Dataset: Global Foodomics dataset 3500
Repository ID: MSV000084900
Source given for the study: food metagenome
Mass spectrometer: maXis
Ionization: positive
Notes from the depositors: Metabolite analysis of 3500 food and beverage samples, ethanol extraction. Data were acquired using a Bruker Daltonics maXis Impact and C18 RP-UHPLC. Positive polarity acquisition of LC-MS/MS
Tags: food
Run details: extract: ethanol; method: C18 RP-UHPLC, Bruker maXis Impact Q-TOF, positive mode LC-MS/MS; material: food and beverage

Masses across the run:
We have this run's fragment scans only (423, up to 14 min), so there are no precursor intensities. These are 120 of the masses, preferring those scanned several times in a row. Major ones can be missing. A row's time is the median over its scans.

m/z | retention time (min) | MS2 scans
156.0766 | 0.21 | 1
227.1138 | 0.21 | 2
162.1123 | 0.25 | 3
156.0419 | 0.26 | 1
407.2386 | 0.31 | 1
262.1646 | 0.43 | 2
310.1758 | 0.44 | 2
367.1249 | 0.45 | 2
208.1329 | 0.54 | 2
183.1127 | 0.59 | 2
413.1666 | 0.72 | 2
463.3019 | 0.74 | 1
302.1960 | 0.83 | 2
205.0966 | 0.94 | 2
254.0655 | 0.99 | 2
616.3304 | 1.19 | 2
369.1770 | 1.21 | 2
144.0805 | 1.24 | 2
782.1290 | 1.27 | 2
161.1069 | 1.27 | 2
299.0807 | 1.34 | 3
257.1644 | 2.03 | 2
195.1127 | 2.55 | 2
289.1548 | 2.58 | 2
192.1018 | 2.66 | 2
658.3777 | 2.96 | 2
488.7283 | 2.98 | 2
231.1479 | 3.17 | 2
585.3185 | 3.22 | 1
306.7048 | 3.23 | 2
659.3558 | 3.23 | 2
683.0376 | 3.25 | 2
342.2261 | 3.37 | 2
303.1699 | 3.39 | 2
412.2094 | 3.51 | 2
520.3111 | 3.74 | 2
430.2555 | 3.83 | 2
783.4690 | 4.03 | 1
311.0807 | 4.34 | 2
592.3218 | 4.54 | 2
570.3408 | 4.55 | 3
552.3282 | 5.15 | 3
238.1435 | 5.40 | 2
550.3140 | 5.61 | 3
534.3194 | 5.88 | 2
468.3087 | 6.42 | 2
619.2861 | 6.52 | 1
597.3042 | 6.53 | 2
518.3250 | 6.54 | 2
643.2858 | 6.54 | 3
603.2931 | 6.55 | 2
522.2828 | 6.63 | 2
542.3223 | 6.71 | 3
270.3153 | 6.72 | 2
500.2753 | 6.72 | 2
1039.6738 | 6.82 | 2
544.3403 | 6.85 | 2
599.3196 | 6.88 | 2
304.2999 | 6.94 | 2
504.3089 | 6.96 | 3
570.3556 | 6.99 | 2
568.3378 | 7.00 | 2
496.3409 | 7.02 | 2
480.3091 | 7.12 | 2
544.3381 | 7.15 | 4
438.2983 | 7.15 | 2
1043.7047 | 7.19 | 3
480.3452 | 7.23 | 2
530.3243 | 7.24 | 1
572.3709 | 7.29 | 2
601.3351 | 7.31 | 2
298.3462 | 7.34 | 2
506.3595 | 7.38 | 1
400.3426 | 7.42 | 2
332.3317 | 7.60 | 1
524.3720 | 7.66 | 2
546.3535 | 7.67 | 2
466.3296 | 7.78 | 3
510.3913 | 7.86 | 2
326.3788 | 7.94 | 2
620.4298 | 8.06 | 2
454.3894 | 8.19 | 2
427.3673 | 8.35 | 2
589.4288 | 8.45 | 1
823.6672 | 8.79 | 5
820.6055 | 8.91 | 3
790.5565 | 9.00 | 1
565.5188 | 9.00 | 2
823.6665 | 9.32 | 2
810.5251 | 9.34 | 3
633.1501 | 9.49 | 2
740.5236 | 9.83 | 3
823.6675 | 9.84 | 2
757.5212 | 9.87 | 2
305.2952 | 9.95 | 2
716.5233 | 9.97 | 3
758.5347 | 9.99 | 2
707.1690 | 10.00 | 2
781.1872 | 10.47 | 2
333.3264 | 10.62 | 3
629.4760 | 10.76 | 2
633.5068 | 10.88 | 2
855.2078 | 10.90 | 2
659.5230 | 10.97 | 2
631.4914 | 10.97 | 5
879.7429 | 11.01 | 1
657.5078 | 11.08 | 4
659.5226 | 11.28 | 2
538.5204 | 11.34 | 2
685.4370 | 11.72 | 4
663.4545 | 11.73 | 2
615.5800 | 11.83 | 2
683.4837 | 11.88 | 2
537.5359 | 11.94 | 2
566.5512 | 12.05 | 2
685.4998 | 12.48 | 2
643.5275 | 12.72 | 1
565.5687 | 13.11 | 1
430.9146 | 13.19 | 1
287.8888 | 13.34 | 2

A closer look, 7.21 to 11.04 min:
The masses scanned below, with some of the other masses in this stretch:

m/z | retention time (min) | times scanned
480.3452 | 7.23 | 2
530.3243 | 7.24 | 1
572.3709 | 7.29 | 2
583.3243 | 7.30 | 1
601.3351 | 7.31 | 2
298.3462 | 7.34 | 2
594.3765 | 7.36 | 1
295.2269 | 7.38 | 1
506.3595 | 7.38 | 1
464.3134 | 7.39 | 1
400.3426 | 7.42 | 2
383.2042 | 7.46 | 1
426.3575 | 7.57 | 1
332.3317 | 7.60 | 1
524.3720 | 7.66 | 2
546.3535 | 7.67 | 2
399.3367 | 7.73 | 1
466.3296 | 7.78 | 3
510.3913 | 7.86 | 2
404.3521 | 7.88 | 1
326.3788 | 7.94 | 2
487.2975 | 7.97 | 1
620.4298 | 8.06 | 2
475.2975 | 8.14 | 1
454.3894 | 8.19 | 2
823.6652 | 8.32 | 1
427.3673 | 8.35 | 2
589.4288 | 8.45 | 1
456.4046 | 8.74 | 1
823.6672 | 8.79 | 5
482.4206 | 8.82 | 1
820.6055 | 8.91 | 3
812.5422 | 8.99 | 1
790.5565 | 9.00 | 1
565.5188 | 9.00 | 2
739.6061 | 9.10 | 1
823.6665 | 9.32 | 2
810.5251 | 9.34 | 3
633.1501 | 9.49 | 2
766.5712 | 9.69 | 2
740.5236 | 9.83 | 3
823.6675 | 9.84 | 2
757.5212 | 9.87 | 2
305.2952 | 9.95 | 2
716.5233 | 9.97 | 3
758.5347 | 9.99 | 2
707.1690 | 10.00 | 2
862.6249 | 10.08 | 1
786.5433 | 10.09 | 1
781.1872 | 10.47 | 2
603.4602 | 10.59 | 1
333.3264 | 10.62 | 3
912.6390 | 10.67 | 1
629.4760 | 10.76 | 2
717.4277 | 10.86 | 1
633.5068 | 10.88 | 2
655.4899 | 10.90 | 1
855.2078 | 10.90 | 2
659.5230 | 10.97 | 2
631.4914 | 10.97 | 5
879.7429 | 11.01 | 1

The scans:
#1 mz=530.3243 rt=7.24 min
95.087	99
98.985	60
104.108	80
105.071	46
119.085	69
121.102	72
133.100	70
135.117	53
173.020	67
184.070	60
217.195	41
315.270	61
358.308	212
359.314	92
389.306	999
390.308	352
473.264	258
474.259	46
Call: The ion is C27H49NO7P+. Likely class: Glycerophospholipids.
Peak formulas, by exact mass: 474.259 C23H41NO7P+ (C4H8 lost); 389.306 C25H41O3+ (C2H8NO4P lost); 315.270 C22H35O+; 217.195 C16H25+; 135.117 C10H15+; 121.102 C9H13+; 119.085 C9H11+; 98.985 H4O4P+

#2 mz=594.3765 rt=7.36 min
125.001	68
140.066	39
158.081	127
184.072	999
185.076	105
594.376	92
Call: A weak lead: PC 21:1;O, C29H56NO9P, [M+H]+.
Peak formulas, by exact mass: 594.376 C29H57NO9P+ (precursor); 158.081 C7H12NO3+; 125.001 C2H6O4P+

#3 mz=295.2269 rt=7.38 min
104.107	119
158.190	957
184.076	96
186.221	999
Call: The ion is C18H31O3+. This scan alone may not settle the call. Some main peaks are unassigned, so the spectrum may be mixed.

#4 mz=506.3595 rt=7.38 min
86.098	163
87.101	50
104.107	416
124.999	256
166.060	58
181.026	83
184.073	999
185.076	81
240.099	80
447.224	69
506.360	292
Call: A weak lead: LPC O-18:2, C26H52NO6P, [M+H]+.
Peak formulas, by exact mass: 506.360 C26H53NO6P+ (precursor); 240.099 C8H19NO5P+; 184.073 C5H15NO4P+; 181.026 C5H10O5P+; 124.999 C2H6O4P+; 104.107 C5H14NO+

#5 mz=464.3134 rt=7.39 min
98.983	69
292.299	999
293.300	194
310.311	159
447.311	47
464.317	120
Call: A weak lead: LPE O-18:2, C23H46NO6P, [M+H]+.
Peak formulas, by exact mass: 464.317 C23H47NO6P+ (precursor); 310.311 C20H40NO+ (C3H7O5P lost); 292.299 C20H38N+ (C3H9O6P lost)

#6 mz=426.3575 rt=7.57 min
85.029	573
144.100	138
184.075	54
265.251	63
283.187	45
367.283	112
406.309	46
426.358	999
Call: The ion is C25H48NO4+. Likely class: Fatty Acyls.
Peak formulas, by exact mass: 426.358 C25H48NO4+ (precursor); 367.283 C22H39O4+ (C3H9N lost); 85.029 C4H5O2+

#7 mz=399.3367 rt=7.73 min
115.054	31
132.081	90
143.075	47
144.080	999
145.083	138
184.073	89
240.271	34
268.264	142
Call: Likely formula C26H42N2O ([M+H]+, ion C26H43N2O+). Likely class: Indoles and derivatives.
Peak formulas, by exact mass: 268.264 C17H34NO+ (C9H9N lost); 144.080 C10H10N+; 132.081 C9H10N+

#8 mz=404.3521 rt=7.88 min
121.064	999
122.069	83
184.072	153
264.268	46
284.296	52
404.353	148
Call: The ion is C26H46NO2+. Likely class: Phenols.
Peak formulas, by exact mass: 404.353 C26H46NO2+ (precursor); 284.296 C18H38NO+ (C8H8O lost); 264.268 C18H34N+ (C8H12O2 lost); 121.064 C8H9O+

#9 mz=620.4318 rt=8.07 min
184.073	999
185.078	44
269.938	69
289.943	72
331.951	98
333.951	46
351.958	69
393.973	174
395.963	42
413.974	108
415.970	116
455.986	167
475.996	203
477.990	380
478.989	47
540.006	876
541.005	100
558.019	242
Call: Level 3: PC 24:1 | C32H62NO8P | [M+H]+. Sum composition; the individual chains are not resolved.
Peak formulas, by exact mass: 184.073 C5H15NO4P+

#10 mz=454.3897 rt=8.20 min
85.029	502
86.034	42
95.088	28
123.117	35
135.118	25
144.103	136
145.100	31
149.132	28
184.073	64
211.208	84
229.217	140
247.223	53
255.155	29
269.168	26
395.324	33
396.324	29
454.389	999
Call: The ion is C27H52NO4+. Likely class: Fatty Acyls.
Peak formulas, by exact mass: 454.389 C27H52NO4+ (precursor); 229.217 C14H29O2+; 149.132 C11H17+; 144.103 C7H14NO2+; 135.118 C10H15+; 123.117 C9H15+; 85.029 C4H5O2+

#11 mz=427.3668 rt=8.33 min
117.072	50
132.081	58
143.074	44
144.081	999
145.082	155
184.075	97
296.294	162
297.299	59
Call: Likely formula C28H46N2O ([M+H]+, ion C28H47N2O+). Likely class: Indoles and derivatives.
Peak formulas, by exact mass: 296.294 C19H38NO+ (C9H9N lost); 184.075 C12H10NO+; 144.081 C10H10N+; 132.081 C9H10N+

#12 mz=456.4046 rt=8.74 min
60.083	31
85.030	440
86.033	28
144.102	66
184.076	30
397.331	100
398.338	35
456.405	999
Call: The ion is C27H54NO4+. This scan alone may not settle the call.

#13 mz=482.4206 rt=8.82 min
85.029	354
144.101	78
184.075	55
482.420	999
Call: The ion is C29H56NO4+. Likely class: Fatty Acyls.
Peak formulas, by exact mass: 482.420 C29H56NO4+ (precursor); 85.029 C4H5O2+

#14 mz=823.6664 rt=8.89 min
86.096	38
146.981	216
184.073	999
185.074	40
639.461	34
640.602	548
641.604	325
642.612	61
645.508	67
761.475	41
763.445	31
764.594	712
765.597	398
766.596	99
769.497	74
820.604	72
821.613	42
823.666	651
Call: Tentative composition C46H93N2NaO6P+.
Peak formulas, by exact mass: 823.666 C46H93N2NaO6P+ (precursor); 764.594 C43H84NNaO6P+ (C3H9N lost); 146.981 C2H5NaO4P+

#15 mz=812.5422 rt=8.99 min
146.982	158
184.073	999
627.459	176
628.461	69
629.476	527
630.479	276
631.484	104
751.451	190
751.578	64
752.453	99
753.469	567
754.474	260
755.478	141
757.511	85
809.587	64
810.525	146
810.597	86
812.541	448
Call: Tentative composition C42H80NNaO10P+. Likely class: Glycerophospholipids.
Peak formulas, by exact mass: 812.541 C42H80NNaO10P+ (precursor); 753.469 C39H71NaO10P+ (C3H9N lost); 146.982 C2H5NaO4P+

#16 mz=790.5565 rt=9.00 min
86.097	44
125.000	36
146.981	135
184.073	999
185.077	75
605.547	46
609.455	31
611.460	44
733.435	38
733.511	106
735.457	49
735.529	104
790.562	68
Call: Likely the lipid PC 34:2;O2 (C42H80NO10P, [M+H]+).
Peak formulas, by exact mass: 790.562 C42H81NO10P+ (precursor); 611.460 C39H64O3P+; 184.073 C5H15NO4P+; 86.097 C5H12N+

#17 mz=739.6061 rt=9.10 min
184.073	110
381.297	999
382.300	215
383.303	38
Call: The ion is C42H84NaO8+.
Peak formulas, by exact mass: 381.297 C21H42NaO4+

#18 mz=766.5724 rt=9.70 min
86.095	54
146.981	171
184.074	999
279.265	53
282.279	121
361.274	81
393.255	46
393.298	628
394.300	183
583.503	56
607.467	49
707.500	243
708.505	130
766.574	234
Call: The ion is C44H81NO7P+. Likely class: Glycerophospholipids.
Peak formulas, by exact mass: 766.574 C44H81NO7P+ (precursor); 708.505 C41H73O7P+•; 707.500 C41H72O7P+ (C3H9N lost); 607.467 C33H68O7P+ (C11H13N lost); 393.255 C23H38O3P+; 361.274 C23H37O3+; 282.279 C18H36NO+; 184.074 C5H15NO4P+

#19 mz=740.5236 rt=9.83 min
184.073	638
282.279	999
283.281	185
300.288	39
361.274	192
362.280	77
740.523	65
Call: The ion is C41H75NO8P+. Likely class: Glycerophospholipids.
Peak formulas, by exact mass: 740.523 C41H75NO8P+ (precursor); 362.280 C19H41NO3P+; 361.274 C23H37O3+; 282.279 C18H36NO+; 184.073 C5H15NO4P+

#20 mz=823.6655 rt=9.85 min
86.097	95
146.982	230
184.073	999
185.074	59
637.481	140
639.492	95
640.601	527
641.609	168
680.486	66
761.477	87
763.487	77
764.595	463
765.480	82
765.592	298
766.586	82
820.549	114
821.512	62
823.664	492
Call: Tentative composition C46H93N2NaO6P+.
Peak formulas, by exact mass: 823.664 C46H93N2NaO6P+ (precursor); 765.592 C42H83N2NaO6P+ (C4H10 lost); 764.595 C43H84NNaO6P+ (C3H9N lost); 146.982 C2H5NaO4P+; 86.097 C5H12N+

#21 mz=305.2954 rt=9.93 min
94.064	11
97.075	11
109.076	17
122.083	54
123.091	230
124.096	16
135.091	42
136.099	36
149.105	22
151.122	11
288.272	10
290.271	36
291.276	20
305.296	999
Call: Tentative composition C20H37N2+.
Peak formulas, by exact mass: 305.296 C20H37N2+ (precursor); 290.271 C19H34N2+•; 136.099 C8H12N2+•; 135.091 C8H11N2+ (C12H26 lost); 123.091 C7H11N2+ (C13H26 lost); 122.083 C7H10N2+•; 109.076 C6H9N2+ (C14H28 lost); 97.075 C5H9N2+; 94.064 C6H8N+

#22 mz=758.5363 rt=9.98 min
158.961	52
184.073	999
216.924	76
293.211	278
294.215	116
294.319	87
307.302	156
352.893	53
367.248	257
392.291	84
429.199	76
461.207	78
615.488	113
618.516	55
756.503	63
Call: Tentative composition C41H77NO9P+.
Peak formulas, by exact mass: 615.488 C39H68O3P+; 392.291 C20H43NO4P+; 367.248 C21H35O5+; 293.211 C18H29O3+; 184.073 C5H15NO4P+

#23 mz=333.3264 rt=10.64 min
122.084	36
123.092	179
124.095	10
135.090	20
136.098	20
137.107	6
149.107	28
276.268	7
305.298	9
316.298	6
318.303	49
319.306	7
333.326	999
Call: The ion is C22H41N2+.
Peak formulas, by exact mass: 333.326 C22H41N2+ (precursor); 318.303 C21H38N2+•; 149.107 C9H13N2+ (C13H28 lost); 123.092 C7H11N2+; 122.084 C7H10N2+•

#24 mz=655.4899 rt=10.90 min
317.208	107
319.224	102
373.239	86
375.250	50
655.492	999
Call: Likely formula C39H68O6 ([M+Na]+, ion C39H68NaO6+).
Peak formulas, by exact mass: 655.492 C39H68NaO6+ (precursor); 375.250 C21H36NaO4+; 373.239 C23H33O4+; 319.224 C18H32NaO3+; 317.208 C18H30NaO3+

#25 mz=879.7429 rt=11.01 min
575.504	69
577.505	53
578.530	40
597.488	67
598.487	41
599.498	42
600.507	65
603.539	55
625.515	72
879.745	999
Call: Tentative composition C57H99O6+.

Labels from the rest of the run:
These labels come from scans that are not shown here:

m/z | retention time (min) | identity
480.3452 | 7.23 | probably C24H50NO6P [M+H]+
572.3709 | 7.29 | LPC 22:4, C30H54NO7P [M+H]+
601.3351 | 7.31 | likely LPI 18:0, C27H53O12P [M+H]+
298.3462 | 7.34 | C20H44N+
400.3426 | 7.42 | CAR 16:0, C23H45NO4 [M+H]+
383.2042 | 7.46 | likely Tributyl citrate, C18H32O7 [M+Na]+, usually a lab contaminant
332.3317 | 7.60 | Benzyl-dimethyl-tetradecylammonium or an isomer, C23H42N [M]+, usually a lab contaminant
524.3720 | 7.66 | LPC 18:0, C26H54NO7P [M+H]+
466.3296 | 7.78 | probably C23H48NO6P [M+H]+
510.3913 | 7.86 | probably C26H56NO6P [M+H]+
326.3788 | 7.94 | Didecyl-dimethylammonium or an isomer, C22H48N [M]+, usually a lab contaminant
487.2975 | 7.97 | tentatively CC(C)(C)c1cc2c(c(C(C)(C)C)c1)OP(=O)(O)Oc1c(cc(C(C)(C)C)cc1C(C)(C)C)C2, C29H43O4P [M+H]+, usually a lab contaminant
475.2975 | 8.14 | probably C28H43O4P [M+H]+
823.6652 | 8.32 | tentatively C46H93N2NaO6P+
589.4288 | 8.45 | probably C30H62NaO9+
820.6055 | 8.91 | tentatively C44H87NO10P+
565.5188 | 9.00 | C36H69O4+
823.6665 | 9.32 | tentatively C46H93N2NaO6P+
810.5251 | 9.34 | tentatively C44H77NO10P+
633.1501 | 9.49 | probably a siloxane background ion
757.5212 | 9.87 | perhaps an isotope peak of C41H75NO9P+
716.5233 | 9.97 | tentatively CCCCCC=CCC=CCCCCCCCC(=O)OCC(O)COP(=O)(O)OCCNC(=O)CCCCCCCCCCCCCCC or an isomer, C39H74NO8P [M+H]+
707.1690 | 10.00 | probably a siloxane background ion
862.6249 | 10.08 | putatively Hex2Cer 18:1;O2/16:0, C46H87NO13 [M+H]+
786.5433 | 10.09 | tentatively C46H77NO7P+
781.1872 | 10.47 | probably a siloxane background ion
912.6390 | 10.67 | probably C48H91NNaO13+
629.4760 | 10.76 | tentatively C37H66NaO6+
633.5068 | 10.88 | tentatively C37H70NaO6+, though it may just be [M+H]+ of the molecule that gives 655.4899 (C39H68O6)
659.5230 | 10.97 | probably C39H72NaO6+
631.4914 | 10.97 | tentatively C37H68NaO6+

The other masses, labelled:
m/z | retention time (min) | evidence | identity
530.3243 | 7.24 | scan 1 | C27H49NO7P+
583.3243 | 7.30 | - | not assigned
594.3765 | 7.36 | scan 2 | tentatively PC 21:1;O, C29H56NO9P [M+H]+
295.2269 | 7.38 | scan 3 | probably C18H31O3+ (the spectrum may be mixed)
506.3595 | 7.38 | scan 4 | tentatively LPC O-18:2, C26H52NO6P [M+H]+
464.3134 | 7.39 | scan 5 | tentatively LPE O-18:2, C23H46NO6P [M+H]+
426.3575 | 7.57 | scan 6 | C25H48NO4+
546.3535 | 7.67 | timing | probably [M+Na]+ of the molecule that gives 524.3720 (LPC 18:0)
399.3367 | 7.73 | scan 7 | probably C26H42N2O [M+H]+
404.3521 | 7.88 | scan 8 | C26H46NO2+
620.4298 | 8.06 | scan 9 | PC 24:1, C32H62NO8P [M+H]+
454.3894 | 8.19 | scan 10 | C27H52NO4+
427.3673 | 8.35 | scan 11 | probably C28H46N2O [M+H]+
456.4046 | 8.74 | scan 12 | probably C27H54NO4+
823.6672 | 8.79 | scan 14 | tentatively C46H93N2NaO6P+
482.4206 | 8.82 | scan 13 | C29H56NO4+
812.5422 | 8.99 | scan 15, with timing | probably [M+Na]+ of the molecule that gives 790.5565 (likely PC 34:2;O2)
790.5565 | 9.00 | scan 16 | likely PC 34:2;O2, C42H80NO10P [M+H]+
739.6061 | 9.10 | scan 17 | C42H84NaO8+
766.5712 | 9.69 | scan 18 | C44H81NO7P+
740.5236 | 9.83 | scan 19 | C41H75NO8P+
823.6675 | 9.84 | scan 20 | tentatively C46H93N2NaO6P+
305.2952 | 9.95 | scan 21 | tentatively C20H37N2+
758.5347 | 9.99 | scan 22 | tentatively C41H77NO9P+
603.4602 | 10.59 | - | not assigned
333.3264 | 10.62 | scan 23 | C22H41N2+
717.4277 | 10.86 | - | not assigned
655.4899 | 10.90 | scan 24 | probably C39H68O6 [M+Na]+
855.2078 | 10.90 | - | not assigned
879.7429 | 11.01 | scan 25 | tentatively C57H99O6+

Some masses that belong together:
- At 7.66 min, 2 masses probably come from one molecule, LPC 18:0 (C26H54NO7P): 524.3720 [M+H]+ and 546.3535 [M+Na]+.
- At 9.00 min, 2 masses probably come from one molecule, likely PC 34:2;O2 (C42H80NO10P): 790.5565 [M+H]+ and 812.5422 [M+Na]+.